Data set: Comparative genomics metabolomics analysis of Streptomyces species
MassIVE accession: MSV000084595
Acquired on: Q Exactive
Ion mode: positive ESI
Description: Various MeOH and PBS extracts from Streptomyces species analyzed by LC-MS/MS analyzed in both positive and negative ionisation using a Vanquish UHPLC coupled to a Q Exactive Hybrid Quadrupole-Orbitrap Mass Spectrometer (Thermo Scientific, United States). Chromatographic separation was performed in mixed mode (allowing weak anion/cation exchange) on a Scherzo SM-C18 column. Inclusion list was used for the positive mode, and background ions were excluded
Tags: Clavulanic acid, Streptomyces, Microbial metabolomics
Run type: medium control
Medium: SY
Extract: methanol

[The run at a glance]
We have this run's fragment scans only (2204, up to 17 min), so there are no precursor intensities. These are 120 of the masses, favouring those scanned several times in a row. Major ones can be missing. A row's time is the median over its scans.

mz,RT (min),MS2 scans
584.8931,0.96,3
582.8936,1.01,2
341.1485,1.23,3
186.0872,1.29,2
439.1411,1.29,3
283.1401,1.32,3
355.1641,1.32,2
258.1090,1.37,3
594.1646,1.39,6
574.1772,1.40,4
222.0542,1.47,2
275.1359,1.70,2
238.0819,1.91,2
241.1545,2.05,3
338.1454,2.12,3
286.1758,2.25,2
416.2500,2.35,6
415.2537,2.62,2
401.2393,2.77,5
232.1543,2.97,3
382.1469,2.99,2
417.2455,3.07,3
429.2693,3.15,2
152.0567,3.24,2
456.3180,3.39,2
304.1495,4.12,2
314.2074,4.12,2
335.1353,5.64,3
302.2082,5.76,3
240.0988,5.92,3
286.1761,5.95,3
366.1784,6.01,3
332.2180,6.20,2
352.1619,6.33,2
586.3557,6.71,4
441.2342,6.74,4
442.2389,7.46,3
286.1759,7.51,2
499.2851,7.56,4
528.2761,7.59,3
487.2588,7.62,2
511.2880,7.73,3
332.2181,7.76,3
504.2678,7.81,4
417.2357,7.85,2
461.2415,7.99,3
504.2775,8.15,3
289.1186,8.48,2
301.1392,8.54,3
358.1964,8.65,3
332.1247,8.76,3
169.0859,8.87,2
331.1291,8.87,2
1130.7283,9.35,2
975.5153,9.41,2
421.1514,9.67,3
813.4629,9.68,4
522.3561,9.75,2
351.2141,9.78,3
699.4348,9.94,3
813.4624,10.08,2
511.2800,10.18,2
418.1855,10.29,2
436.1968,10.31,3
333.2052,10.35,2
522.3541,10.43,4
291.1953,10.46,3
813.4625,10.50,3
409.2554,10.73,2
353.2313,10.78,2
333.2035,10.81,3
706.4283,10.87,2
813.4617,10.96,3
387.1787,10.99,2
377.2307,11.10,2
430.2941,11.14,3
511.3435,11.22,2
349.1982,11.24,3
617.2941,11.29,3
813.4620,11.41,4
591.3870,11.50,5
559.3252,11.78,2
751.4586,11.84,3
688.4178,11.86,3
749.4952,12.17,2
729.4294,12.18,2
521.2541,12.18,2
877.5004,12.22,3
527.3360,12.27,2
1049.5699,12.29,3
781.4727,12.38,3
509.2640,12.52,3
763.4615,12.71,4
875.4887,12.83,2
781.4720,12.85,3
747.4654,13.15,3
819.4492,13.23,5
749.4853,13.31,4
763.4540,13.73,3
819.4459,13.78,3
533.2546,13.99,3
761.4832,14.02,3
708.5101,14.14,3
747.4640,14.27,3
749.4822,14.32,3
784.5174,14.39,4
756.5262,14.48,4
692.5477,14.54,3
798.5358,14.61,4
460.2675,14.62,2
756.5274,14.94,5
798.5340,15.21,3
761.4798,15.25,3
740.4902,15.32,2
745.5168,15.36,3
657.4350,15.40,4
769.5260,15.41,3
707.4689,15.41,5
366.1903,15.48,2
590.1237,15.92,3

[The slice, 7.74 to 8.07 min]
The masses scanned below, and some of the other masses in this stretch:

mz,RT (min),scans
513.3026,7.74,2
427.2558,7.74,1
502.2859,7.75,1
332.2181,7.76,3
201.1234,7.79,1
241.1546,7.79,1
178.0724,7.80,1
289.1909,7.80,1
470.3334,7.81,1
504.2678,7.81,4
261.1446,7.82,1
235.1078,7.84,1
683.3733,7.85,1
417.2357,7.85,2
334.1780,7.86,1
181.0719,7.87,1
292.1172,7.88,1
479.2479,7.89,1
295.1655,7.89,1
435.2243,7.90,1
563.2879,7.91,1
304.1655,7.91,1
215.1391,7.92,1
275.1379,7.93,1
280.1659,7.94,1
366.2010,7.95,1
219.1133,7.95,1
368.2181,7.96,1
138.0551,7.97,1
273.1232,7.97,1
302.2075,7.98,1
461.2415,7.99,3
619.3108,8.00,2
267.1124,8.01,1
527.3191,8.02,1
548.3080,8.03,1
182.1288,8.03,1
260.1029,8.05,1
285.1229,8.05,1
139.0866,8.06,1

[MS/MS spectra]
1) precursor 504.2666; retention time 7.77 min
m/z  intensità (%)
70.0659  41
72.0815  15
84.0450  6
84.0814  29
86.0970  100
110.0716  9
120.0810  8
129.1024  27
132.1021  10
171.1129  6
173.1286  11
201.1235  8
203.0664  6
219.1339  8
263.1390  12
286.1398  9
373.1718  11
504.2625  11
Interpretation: Likely formula C21H37N5O9 ([M+H]+, ion C21H38N5O9+). This scan alone may not settle the call.
Assigned peaks:
  504.2625: C21H38N5O9+ (precursor)
  373.1718: C15H25N4O7+ (loss of C6H13NO2)
  286.1398: C12H20N3O5+
  263.1390: C14H19N2O3+
  219.1339: C9H19N2O4+
  203.0664: C7H11N2O5+
  201.1235: C9H17N2O3+
  173.1286: C8H17N2O2+
  171.1129: C8H15N2O2+
  132.1021: C6H14NO2+
  129.1024: C6H13N2O+
  120.0810: C8H10N+
  110.0716: C5H8N3+
  86.0970: C5H12N+
  84.0814: C5H10N+
  84.0450: C4H6NO+
  72.0815: C4H10N+
  70.0659: C4H8N+

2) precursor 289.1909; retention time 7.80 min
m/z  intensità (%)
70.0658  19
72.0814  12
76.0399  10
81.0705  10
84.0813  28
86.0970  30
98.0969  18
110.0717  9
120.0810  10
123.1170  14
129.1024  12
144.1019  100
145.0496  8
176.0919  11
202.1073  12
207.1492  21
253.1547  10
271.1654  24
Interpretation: Likely formula C17H24N2O2 ([M+H]+, ion C17H25N2O2+).
Assigned peaks:
  207.1492: C12H19N2O+ (loss of C5H6O)
  144.1019: C7H14NO2+ (loss of C10H11N)
  129.1024: C6H13N2O+ (loss of C11H12O)
  123.1170: C9H15+ (loss of C8H10N2O2)
  120.0810: C8H10N+ (loss of C9H15NO2)
  98.0969: C6H12N+ (loss of C11H13NO2)
  86.0970: C5H12N+
  84.0813: C5H10N+
  81.0705: C6H9+
  76.0399: C2H6NO2+
  72.0814: C4H10N+
  70.0658: C4H8N+

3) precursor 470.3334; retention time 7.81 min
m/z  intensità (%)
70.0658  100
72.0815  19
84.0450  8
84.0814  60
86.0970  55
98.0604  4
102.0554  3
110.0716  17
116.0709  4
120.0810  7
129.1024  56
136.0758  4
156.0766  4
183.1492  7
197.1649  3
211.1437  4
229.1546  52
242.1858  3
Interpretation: Ranked ion formulas (unconfirmed): C23H44N5O5+, score 0.24. Fragments with one fitting formula: 129.1024 C6H13N2O+, 120.0810 C8H10N+, 110.0716 C5H8N3+, 86.0970 C5H12N+, 84.0814 C5H10N+, 84.0450 C4H6NO+, 72.0815 C4H10N+, 70.0658 C4H8N+. Possible markers: 110.0716 (histidine immonium), 86.0970 (leucine or isoleucine immonium), 84.0814 (lysine or pipecolate immonium).

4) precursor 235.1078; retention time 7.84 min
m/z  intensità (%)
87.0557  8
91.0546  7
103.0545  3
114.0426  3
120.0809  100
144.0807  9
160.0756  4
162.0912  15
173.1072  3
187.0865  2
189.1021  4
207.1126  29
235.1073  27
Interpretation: [M+H]+ of C12H14N2O3; a weak lead is CYCLO(-PHE-SER), O=C1NC(Cc2ccccc2)C(=O)NC1CO or something close to it. Likely class: Carboxylic acids and derivatives.
Assigned peaks:
  235.1073: C12H15N2O3+ (precursor)
  207.1126: C11H15N2O2+ (loss of CO)
  189.1021: C11H13N2O+ (loss of CH2O2)
  162.0912: C10H12NO+ (loss of C2H3NO2)
  144.0807: C10H10N+ (loss of C2H5NO3)
  120.0809: C8H10N+ (loss of C4H5NO3)
  91.0546: C7H7+ (loss of C5H8N2O3)
  87.0557: C3H7N2O+ (loss of C9H8O2)

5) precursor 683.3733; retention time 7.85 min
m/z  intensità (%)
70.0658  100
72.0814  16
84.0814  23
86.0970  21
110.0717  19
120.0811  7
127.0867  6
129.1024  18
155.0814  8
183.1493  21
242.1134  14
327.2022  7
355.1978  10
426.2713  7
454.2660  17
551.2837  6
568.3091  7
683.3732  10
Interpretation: Fragments with one fitting formula: 155.0814 C7H11N2O2+, 129.1024 C6H13N2O+, 127.0867 C6H11N2O+, 120.0811 C8H10N+, 110.0717 C5H8N3+, 86.0970 C5H12N+, 84.0814 C5H10N+, 72.0814 C4H10N+, 70.0658 C4H8N+. Possible markers: 110.0717 (histidine immonium), 86.0970 (leucine or isoleucine immonium), 84.0814 (lysine or pipecolate immonium).

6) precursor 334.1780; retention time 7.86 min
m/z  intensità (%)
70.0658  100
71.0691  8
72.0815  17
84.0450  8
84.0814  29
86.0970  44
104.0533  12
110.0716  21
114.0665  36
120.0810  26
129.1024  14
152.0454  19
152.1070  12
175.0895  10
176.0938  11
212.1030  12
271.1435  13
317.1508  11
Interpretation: Ranked ion formulas (unconfirmed): C14H28N3O4S+, score 0.35. Fragments with one fitting formula: 152.1070 C9H14NO+, 152.0454 C6H6N3O2+, 129.1024 C6H13N2O+, 120.0810 C8H10N+, 114.0665 C4H8N3O+, 110.0716 C5H8N3+, 86.0970 C5H12N+, 84.0814 C5H10N+, 84.0450 C4H6NO+, 72.0815 C4H10N+, 70.0658 C4H8N+. Possible markers: 120.0810 (phenylalanine immonium), 110.0716 (histidine immonium), 86.0970 (leucine or isoleucine immonium).

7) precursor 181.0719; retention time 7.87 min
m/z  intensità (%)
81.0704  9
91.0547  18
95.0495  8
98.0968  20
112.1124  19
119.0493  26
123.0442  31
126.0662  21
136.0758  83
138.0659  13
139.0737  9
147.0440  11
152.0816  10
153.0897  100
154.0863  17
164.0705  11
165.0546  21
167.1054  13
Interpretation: Tentative composition C7H9N4O2+.

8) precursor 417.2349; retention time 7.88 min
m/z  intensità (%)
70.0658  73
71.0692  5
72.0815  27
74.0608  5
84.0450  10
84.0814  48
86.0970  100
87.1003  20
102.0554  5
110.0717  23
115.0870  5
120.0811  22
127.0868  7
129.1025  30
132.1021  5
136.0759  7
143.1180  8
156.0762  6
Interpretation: Tentative composition C18H33N4O7+.
Assigned peaks:
  156.0762: C6H10N3O2+
  143.1180: C7H15N2O+
  136.0759: C8H10NO+
  132.1021: C6H14NO2+
  129.1025: C6H13N2O+
  127.0868: C6H11N2O+
  120.0811: C8H10N+
  115.0870: C5H11N2O+
  110.0717: C5H8N3+
  102.0554: C4H8NO2+
  86.0970: C5H12N+
  84.0814: C5H10N+
  84.0450: C4H6NO+
  74.0608: C3H8NO+
  72.0815: C4H10N+
  70.0658: C4H8N+

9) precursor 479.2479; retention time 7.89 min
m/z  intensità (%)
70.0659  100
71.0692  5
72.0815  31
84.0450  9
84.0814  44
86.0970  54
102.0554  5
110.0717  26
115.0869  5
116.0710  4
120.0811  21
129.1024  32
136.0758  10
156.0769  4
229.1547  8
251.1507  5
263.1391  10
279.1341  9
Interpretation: Likely formula C23H34N4O7 ([M+H]+, ion C23H35N4O7+). This scan alone may not settle the call.
Assigned peaks:
  279.1341: C14H19N2O4+
  263.1391: C14H19N2O3+
  251.1507: C12H19N4O2+
  229.1547: C11H21N2O3+
  156.0769: C6H10N3O2+
  136.0758: C8H10NO+
  129.1024: C6H13N2O+
  120.0811: C8H10N+
  116.0710: C5H10NO2+
  115.0869: C5H11N2O+
  110.0717: C5H8N3+
  102.0554: C4H8NO2+
  86.0970: C5H12N+
  84.0814: C5H10N+
  84.0450: C4H6NO+
  72.0815: C4H10N+
  70.0659: C4H8N+

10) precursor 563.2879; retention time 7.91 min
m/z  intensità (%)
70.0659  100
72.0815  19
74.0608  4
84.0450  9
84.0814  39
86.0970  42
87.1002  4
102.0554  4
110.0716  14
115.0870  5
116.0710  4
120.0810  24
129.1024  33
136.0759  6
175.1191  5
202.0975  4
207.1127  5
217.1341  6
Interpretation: Fragments with one fitting formula: 136.0759 C8H10NO+, 129.1024 C6H13N2O+, 120.0810 C8H10N+, 110.0716 C5H8N3+, 86.0970 C5H12N+, 84.0814 C5H10N+, 84.0450 C4H6NO+, 72.0815 C4H10N+, 70.0659 C4H8N+. Possible markers: 120.0810 (phenylalanine immonium), 86.0970 (leucine or isoleucine immonium), 84.0814 (lysine or pipecolate immonium).

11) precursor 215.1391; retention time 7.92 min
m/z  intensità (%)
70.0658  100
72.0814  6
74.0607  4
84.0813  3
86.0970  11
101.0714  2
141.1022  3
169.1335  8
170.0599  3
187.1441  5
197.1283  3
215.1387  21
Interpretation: C10H18N2O3, [M+H]+: H-Pro-Val-OH or an isomer (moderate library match). CC(C)C(NC(=O)C1CCCN1)C(=O)O. (Organic acids and derivatives > Carboxylic acids and derivatives).
Assigned peaks:
  215.1387: C10H19N2O3+ (precursor)
  187.1441: C9H19N2O2+ (loss of CO)
  169.1335: C9H17N2O+ (loss of CH2O2)
  86.0970: C5H12N+ (loss of C5H7NO3)
  84.0813: C5H10N+ (loss of C5H9NO3)
  74.0607: C3H8NO+ (loss of C7H11NO2)
  72.0814: C4H10N+ (loss of C6H9NO3)
  70.0658: C4H8N+ (loss of C6H11NO3)

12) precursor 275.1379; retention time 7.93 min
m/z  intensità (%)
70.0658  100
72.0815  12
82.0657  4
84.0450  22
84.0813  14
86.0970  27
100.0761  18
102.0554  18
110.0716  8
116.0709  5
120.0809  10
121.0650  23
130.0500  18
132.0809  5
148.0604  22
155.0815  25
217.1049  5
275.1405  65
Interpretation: Tentative composition C15H19N2O3+. Another ion of the same compound would help confirm this.
Assigned peaks:
  275.1405: C15H19N2O3+ (precursor)
  155.0815: C7H11N2O2+ (loss of C8H8O)
  132.0809: C9H10N+ (loss of C6H9NO3)
  130.0500: C5H8NO3+ (loss of C10H11N)
  121.0650: C8H9O+ (loss of C7H10N2O2)
  120.0809: C8H10N+ (loss of C7H9NO3)
  116.0709: C5H10NO2+ (loss of C10H9NO)
  102.0554: C4H8NO2+ (loss of C11H11NO)
  100.0761: C5H10NO+ (loss of C10H9NO2)
  86.0970: C5H12N+ (loss of C10H7NO3)
  84.0813: C5H10N+ (loss of C10H9NO3)
  84.0450: C4H6NO+ (loss of C11H13NO2)
  82.0657: C5H8N+ (loss of C10H11NO3)
  72.0815: C4H10N+
  70.0658: C4H8N+

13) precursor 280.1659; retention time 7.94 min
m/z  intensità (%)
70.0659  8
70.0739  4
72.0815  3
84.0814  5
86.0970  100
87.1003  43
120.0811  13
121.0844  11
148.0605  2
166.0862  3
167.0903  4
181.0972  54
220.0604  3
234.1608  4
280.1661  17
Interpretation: Fragments with one fitting formula: 120.0811 C8H10N+, 86.0970 C5H12N+, 70.0659 C4H8N+. Possible markers: 86.0970 (leucine or isoleucine immonium).

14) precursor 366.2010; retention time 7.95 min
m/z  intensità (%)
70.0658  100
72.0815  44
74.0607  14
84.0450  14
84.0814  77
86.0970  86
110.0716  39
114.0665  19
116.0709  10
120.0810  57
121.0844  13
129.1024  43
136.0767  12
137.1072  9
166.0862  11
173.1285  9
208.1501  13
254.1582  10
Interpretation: Likely formula C18H27N3O5 ([M+H]+, ion C18H28N3O5+). Likely class: Polypeptides.
Structure candidates for C18H27N3O5 [M+H]+, most likely first:
  Ser-Leu-Phe, CC(C)CC(NC(=O)C(N)CO)C(=O)NC(Cc1ccccc1)C(=O)O: 6%
  Leu-Ser-Phe, CC(C)CC(N)C(=O)NC(CO)C(=O)NC(Cc1ccccc1)C(=O)O: 4%
  something else: 90%
Assigned peaks:
  173.1285: C8H17N2O2+ (loss of C10H11NO3)
  166.0862: C9H12NO2+
  137.1072: C8H13N2+
  136.0767: C8H10NO+
  129.1024: C6H13N2O+
  120.0810: C8H10N+
  116.0709: C5H10NO2+
  114.0665: C4H8N3O+
  110.0716: C5H8N3+
  86.0970: C5H12N+
  84.0814: C5H10N+
  84.0450: C4H6NO+
  74.0607: C3H8NO+
  72.0815: C4H10N+
  70.0658: C4H8N+

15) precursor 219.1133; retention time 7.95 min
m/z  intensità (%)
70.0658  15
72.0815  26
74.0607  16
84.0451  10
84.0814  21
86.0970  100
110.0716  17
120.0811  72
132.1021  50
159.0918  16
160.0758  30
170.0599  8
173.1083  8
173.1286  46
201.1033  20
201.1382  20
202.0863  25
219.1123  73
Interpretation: Tentative composition C12H15N2O2+.
Assigned peaks:
  219.1123: C12H15N2O2+ (precursor)
  202.0863: C12H12NO2+ (loss of NH3)
  201.1033: C12H13N2O+ (loss of H2O)
  173.1083: C11H13N2+ (loss of CH2O2)
  170.0599: C11H8NO+
  160.0758: C10H10NO+ (loss of C2H5NO)
  159.0918: C10H11N2+ (loss of C2H4O2)
  120.0811: C8H10N+ (loss of C4H5NO2)
  84.0814: C5H10N+ (loss of C7H5NO2)
  84.0451: C4H6NO+ (loss of C8H9NO)
  74.0607: C3H8NO+ (loss of C9H7NO)
  72.0815: C4H10N+ (loss of C8H5NO2)
  70.0658: C4H8N+ (loss of C8H7NO2)

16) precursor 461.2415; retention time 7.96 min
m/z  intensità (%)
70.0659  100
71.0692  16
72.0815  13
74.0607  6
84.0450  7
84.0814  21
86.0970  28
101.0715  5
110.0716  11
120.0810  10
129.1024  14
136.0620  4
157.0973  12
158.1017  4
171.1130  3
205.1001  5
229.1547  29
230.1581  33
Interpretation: The ion is C20H37N4O6S+. Likely class: Carboxylic acids and derivatives.
Assigned peaks:
  230.1581: C12H24NOS+
  229.1547: C11H21N2O3+
  205.1001: C8H17N2O2S+
  157.0973: C7H13N2O2+
  129.1024: C6H13N2O+
  120.0810: C8H10N+
  110.0716: C5H8N3+
  101.0715: C4H9N2O+
  86.0970: C5H12N+
  84.0814: C5H10N+
  84.0450: C4H6NO+
  74.0607: C3H8NO+
  72.0815: C4H10N+
  70.0659: C4H8N+

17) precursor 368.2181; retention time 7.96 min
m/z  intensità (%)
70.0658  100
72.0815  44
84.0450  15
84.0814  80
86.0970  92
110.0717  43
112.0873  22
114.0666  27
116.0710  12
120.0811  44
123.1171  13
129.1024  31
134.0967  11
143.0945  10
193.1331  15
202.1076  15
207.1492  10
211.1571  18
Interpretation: Ranked ion formulas (unconfirmed): C18H30N3O5+, score 0.63. If right, neutral C18H29N3O5, [M+H]+. Under C18H30N3O5+: peaks explained: 207.1492 C12H19N2O+, 202.1076 C9H16NO4+, 193.1331 C11H17N2O+, 134.0967 C9H12N+, 129.1024 C6H13N2O+, 123.1171 C9H15+, 120.0811 C8H10N+, 116.0710 C5H10NO2+, 114.0666 C4H8N3O+, 112.0873 C5H10N3+, 110.0717 C5H8N3+, 86.0970 C5H12N+, 84.0814 C5H10N+, 84.0450 C4H6NO+, 72.0815 C4H10N+, 70.0658 C4H8N+.

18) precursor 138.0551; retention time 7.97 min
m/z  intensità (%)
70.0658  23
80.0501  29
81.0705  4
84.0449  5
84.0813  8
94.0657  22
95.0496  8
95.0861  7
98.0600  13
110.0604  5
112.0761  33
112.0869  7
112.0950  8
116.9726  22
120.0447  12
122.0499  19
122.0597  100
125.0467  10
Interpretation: The ion is C7H8NO2+.

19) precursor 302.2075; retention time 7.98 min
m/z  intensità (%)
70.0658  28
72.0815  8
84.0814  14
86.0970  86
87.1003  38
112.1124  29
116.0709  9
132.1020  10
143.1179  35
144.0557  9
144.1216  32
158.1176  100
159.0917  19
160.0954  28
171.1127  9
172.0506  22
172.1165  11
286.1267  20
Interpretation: Likely formula C14H27N3O4 ([M+H]+, ion C14H28N3O4+). This scan alone may not settle the call.
Assigned peaks:
  171.1127: C8H15N2O2+ (loss of C6H13NO2)
  159.0917: C10H11N2+
  158.1176: C8H16NO2+ (loss of C6H12N2O2)
  144.0557: C8H6N3+
  143.1179: C7H15N2O+ (loss of C7H13NO3)
  132.1020: C6H14NO2+ (loss of C8H14N2O2)
  116.0709: C5H10NO2+ (loss of C9H18N2O2)
  112.1124: C7H14N+ (loss of C7H14N2O4)
  86.0970: C5H12N+
  84.0814: C5H10N+
  72.0815: C4H10N+
  70.0658: C4H8N+

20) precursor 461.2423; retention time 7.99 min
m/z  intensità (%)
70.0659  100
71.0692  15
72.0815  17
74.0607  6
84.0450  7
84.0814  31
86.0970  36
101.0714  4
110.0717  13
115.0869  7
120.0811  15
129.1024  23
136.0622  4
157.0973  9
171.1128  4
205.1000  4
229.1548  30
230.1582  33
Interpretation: Likely formula C20H36N4O6S ([M+H]+, ion C20H37N4O6S+). Likely class: Carboxylic acids and derivatives.
Assigned peaks:
  230.1582: C12H24NOS+
  229.1548: C11H21N2O3+
  205.1000: C8H17N2O2S+
  171.1128: C8H15N2O2+
  157.0973: C7H13N2O2+
  129.1024: C6H13N2O+
  120.0811: C8H10N+
  115.0869: C5H11N2O+
  110.0717: C5H8N3+
  101.0714: C4H9N2O+
  86.0970: C5H12N+
  84.0814: C5H10N+
  84.0450: C4H6NO+
  74.0607: C3H8NO+
  72.0815: C4H10N+
  70.0659: C4H8N+

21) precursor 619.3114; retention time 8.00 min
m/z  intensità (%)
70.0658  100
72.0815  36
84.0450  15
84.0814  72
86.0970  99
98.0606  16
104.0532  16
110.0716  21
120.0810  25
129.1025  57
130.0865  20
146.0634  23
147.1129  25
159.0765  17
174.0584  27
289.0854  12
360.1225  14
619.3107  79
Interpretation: Likely formula C26H46N6O9S ([M+H]+, ion C26H47N6O9S+). Likely class: Polypeptides.
Structure candidates for C26H46N6O9S [M+H]+, most likely first:
  CCC(C)C(NC(=O)C(C)NC(=O)C(CC(=O)O)NC(=O)C(CCSC)NC(C)=O)C(=O)NC(CCCCN)C(=O)O (in silico): 15%
  something else: 85%
Assigned peaks:
  619.3107: C26H47N6O9S+ (precursor)
  360.1225: C14H22N3O6S+
  174.0584: C7H12NO2S+
  159.0765: C6H11N2O3+
  147.1129: C6H15N2O2+
  146.0634: C6H12NOS+
  130.0865: C6H12NO2+
  129.1025: C6H13N2O+
  120.0810: C8H10N+
  110.0716: C5H8N3+
  104.0532: C4H10NS+
  98.0606: C5H8NO+
  86.0970: C5H12N+
  84.0814: C5H10N+
  84.0450: C4H6NO+
  72.0815: C4H10N+
  70.0658: C4H8N+

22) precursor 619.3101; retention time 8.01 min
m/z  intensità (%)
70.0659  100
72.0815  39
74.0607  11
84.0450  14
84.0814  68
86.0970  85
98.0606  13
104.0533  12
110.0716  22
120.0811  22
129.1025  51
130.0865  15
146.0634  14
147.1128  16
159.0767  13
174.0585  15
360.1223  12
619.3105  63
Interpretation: Likely formula C26H46N6O9S ([M+H]+, ion C26H47N6O9S+). Likely class: Polypeptides.
Structure candidates for C26H46N6O9S [M+H]+, most likely first:
  CCC(C)C(NC(=O)C(C)NC(=O)C(CC(=O)O)NC(=O)C(CCSC)NC(C)=O)C(=O)NC(CCCCN)C(=O)O (in silico): 15%
  something else: 85%
Assigned peaks:
  619.3105: C26H47N6O9S+ (precursor)
  360.1223: C14H22N3O6S+
  174.0585: C7H12NO2S+
  159.0767: C6H11N2O3+
  147.1128: C6H15N2O2+
  146.0634: C6H12NOS+
  130.0865: C6H12NO2+
  129.1025: C6H13N2O+
  120.0811: C8H10N+
  110.0716: C5H8N3+
  104.0533: C4H10NS+
  98.0606: C5H8NO+
  86.0970: C5H12N+
  84.0814: C5H10N+
  84.0450: C4H6NO+
  74.0607: C3H8NO+
  72.0815: C4H10N+
  70.0659: C4H8N+

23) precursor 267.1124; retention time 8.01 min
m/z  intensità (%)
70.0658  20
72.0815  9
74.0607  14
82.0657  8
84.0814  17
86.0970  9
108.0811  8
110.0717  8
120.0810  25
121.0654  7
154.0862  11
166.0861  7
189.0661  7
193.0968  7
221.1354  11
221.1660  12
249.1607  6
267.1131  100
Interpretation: Tentative composition C16H15N2O2+.
Assigned peaks:
  267.1131: C16H15N2O2+ (precursor)
  189.0661: C10H9N2O2+ (loss of C6H6)
  121.0654: C8H9O+ (loss of C8H6N2O)
  120.0810: C8H10N+ (loss of C8H5NO2)
  108.0811: C7H10N+ (loss of C9H5NO2)
  82.0657: C5H8N+ (loss of C11H7NO2)
  74.0607: C3H8NO+ (loss of C13H7NO)
  70.0658: C4H8N+ (loss of C12H7NO2)

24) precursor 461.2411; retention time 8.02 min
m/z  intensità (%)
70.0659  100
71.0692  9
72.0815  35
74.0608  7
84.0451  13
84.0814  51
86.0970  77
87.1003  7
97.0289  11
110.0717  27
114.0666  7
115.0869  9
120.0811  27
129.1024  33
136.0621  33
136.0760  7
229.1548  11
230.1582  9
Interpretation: Likely formula C20H36N4O6S ([M+H]+, ion C20H37N4O6S+).
Assigned peaks:
  230.1582: C12H24NOS+
  229.1548: C11H21N2O3+
  136.0760: C8H10NO+
  129.1024: C6H13N2O+
  120.0811: C8H10N+
  115.0869: C5H11N2O+
  114.0666: C4H8N3O+
  110.0717: C5H8N3+
  97.0289: C5H5O2+
  86.0970: C5H12N+
  84.0814: C5H10N+
  84.0451: C4H6NO+
  74.0608: C3H8NO+
  72.0815: C4H10N+
  70.0659: C4H8N+

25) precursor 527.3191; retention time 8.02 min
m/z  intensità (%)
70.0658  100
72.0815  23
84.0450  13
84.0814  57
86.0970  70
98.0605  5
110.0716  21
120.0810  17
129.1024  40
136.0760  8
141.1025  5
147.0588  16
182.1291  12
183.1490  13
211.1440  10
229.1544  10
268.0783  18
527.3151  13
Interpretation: Tentative composition C24H43N6O7+. This spectrum alone may not be enough to confirm it.
Assigned peaks:
  527.3151: C24H43N6O7+ (precursor)
  229.1544: C11H21N2O3+
  211.1440: C11H19N2O2+
  183.1490: C10H19N2O+
  182.1291: C9H16N3O+
  141.1025: C7H13N2O+
  136.0760: C8H10NO+
  129.1024: C6H13N2O+
  120.0810: C8H10N+
  110.0716: C5H8N3+
  98.0605: C5H8NO+
  86.0970: C5H12N+
  84.0814: C5H10N+
  84.0450: C4H6NO+
  72.0815: C4H10N+
  70.0658: C4H8N+

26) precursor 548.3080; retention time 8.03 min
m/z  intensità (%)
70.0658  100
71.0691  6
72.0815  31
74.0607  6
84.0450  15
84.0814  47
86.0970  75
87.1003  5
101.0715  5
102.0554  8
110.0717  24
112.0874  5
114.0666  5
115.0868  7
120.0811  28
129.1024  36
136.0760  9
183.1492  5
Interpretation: Ranked ion formulas (unconfirmed): C27H42N5O7+, score 0.10. Fragments with one fitting formula: 136.0760 C8H10NO+, 129.1024 C6H13N2O+, 120.0811 C8H10N+, 115.0868 C5H11N2O+, 110.0717 C5H8N3+, 102.0554 C4H8NO2+, 101.0715 C4H9N2O+, 86.0970 C5H12N+, 84.0814 C5H10N+, 84.0450 C4H6NO+, 74.0607 C3H8NO+, 72.0815 C4H10N+, 70.0658 C4H8N+. Possible markers: 120.0811 (phenylalanine immonium), 110.0717 (histidine immonium), 86.0970 (leucine or isoleucine immonium).

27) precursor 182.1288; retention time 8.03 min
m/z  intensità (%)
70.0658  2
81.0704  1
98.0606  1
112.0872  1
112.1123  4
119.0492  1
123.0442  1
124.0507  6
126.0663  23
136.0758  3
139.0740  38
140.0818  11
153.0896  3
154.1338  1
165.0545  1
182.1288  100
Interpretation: Likely formula C9H15N3O ([M+H]+, ion C9H16N3O+).
Assigned peaks:
  182.1288: C9H16N3O+ (precursor)
  140.0818: C6H10N3O+ (loss of C3H6)
  139.0740: C6H9N3O+•
  136.0758: C8H10NO+ (loss of CH6N2)
  126.0663: C5H8N3O+ (loss of C4H8)
  124.0507: C5H6N3O+ (loss of C4H10)
  112.1123: C7H14N+ (loss of C2H2N2O)
  70.0658: C4H8N+ (loss of C5H8N2O)

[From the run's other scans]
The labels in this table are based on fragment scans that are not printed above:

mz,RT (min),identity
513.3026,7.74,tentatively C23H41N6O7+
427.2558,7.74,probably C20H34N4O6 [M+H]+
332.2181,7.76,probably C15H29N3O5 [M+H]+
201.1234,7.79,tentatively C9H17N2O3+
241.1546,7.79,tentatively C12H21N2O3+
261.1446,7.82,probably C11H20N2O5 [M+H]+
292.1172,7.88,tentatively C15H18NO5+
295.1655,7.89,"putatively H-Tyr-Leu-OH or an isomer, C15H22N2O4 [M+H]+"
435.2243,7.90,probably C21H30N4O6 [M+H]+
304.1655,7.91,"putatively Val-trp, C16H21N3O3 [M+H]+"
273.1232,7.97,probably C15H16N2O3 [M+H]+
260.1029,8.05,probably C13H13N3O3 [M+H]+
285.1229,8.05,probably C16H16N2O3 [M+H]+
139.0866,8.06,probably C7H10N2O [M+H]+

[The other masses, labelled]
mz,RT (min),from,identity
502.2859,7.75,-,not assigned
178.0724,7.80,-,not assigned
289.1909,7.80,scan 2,probably C17H24N2O2 [M+H]+
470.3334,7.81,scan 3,not assigned
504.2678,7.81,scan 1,probably C21H37N5O9 [M+H]+
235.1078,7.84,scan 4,"tentatively CYCLO(-PHE-SER) or an isomer, C12H14N2O3 [M+H]+"
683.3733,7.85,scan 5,not assigned
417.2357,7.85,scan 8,tentatively C18H33N4O7+
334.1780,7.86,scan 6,not assigned
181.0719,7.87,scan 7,tentatively C7H9N4O2+
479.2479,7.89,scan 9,probably C23H34N4O7 [M+H]+
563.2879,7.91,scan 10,not assigned
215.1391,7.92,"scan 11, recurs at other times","tentatively H-Pro-Val-OH or an isomer, C10H18N2O3 [M+H]+ (perhaps background, or a peak's tail)"
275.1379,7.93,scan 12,tentatively C15H19N2O3+
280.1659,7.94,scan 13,not assigned
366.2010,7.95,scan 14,probably C18H27N3O5 [M+H]+
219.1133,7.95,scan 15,tentatively C12H15N2O2+
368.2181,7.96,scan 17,not assigned
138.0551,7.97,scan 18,probably C7H8NO2+
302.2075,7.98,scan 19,probably C14H27N3O4 [M+H]+
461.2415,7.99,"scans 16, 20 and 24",probably C20H36N4O6S [M+H]+
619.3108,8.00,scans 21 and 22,probably C26H46N6O9S [M+H]+
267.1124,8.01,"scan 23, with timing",probably [M+H-H2O]+ of the molecule that gives 285.1229 (C16H16N2O3)
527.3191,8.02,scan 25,tentatively C24H43N6O7+
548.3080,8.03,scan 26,not assigned
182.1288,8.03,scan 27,probably C9H15N3O [M+H]+

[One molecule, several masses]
- At 8.05 min, 2 masses probably come from one molecule, C16H16N2O3: 285.1229 [M+H]+ and 267.1124 [M+H-H2O]+.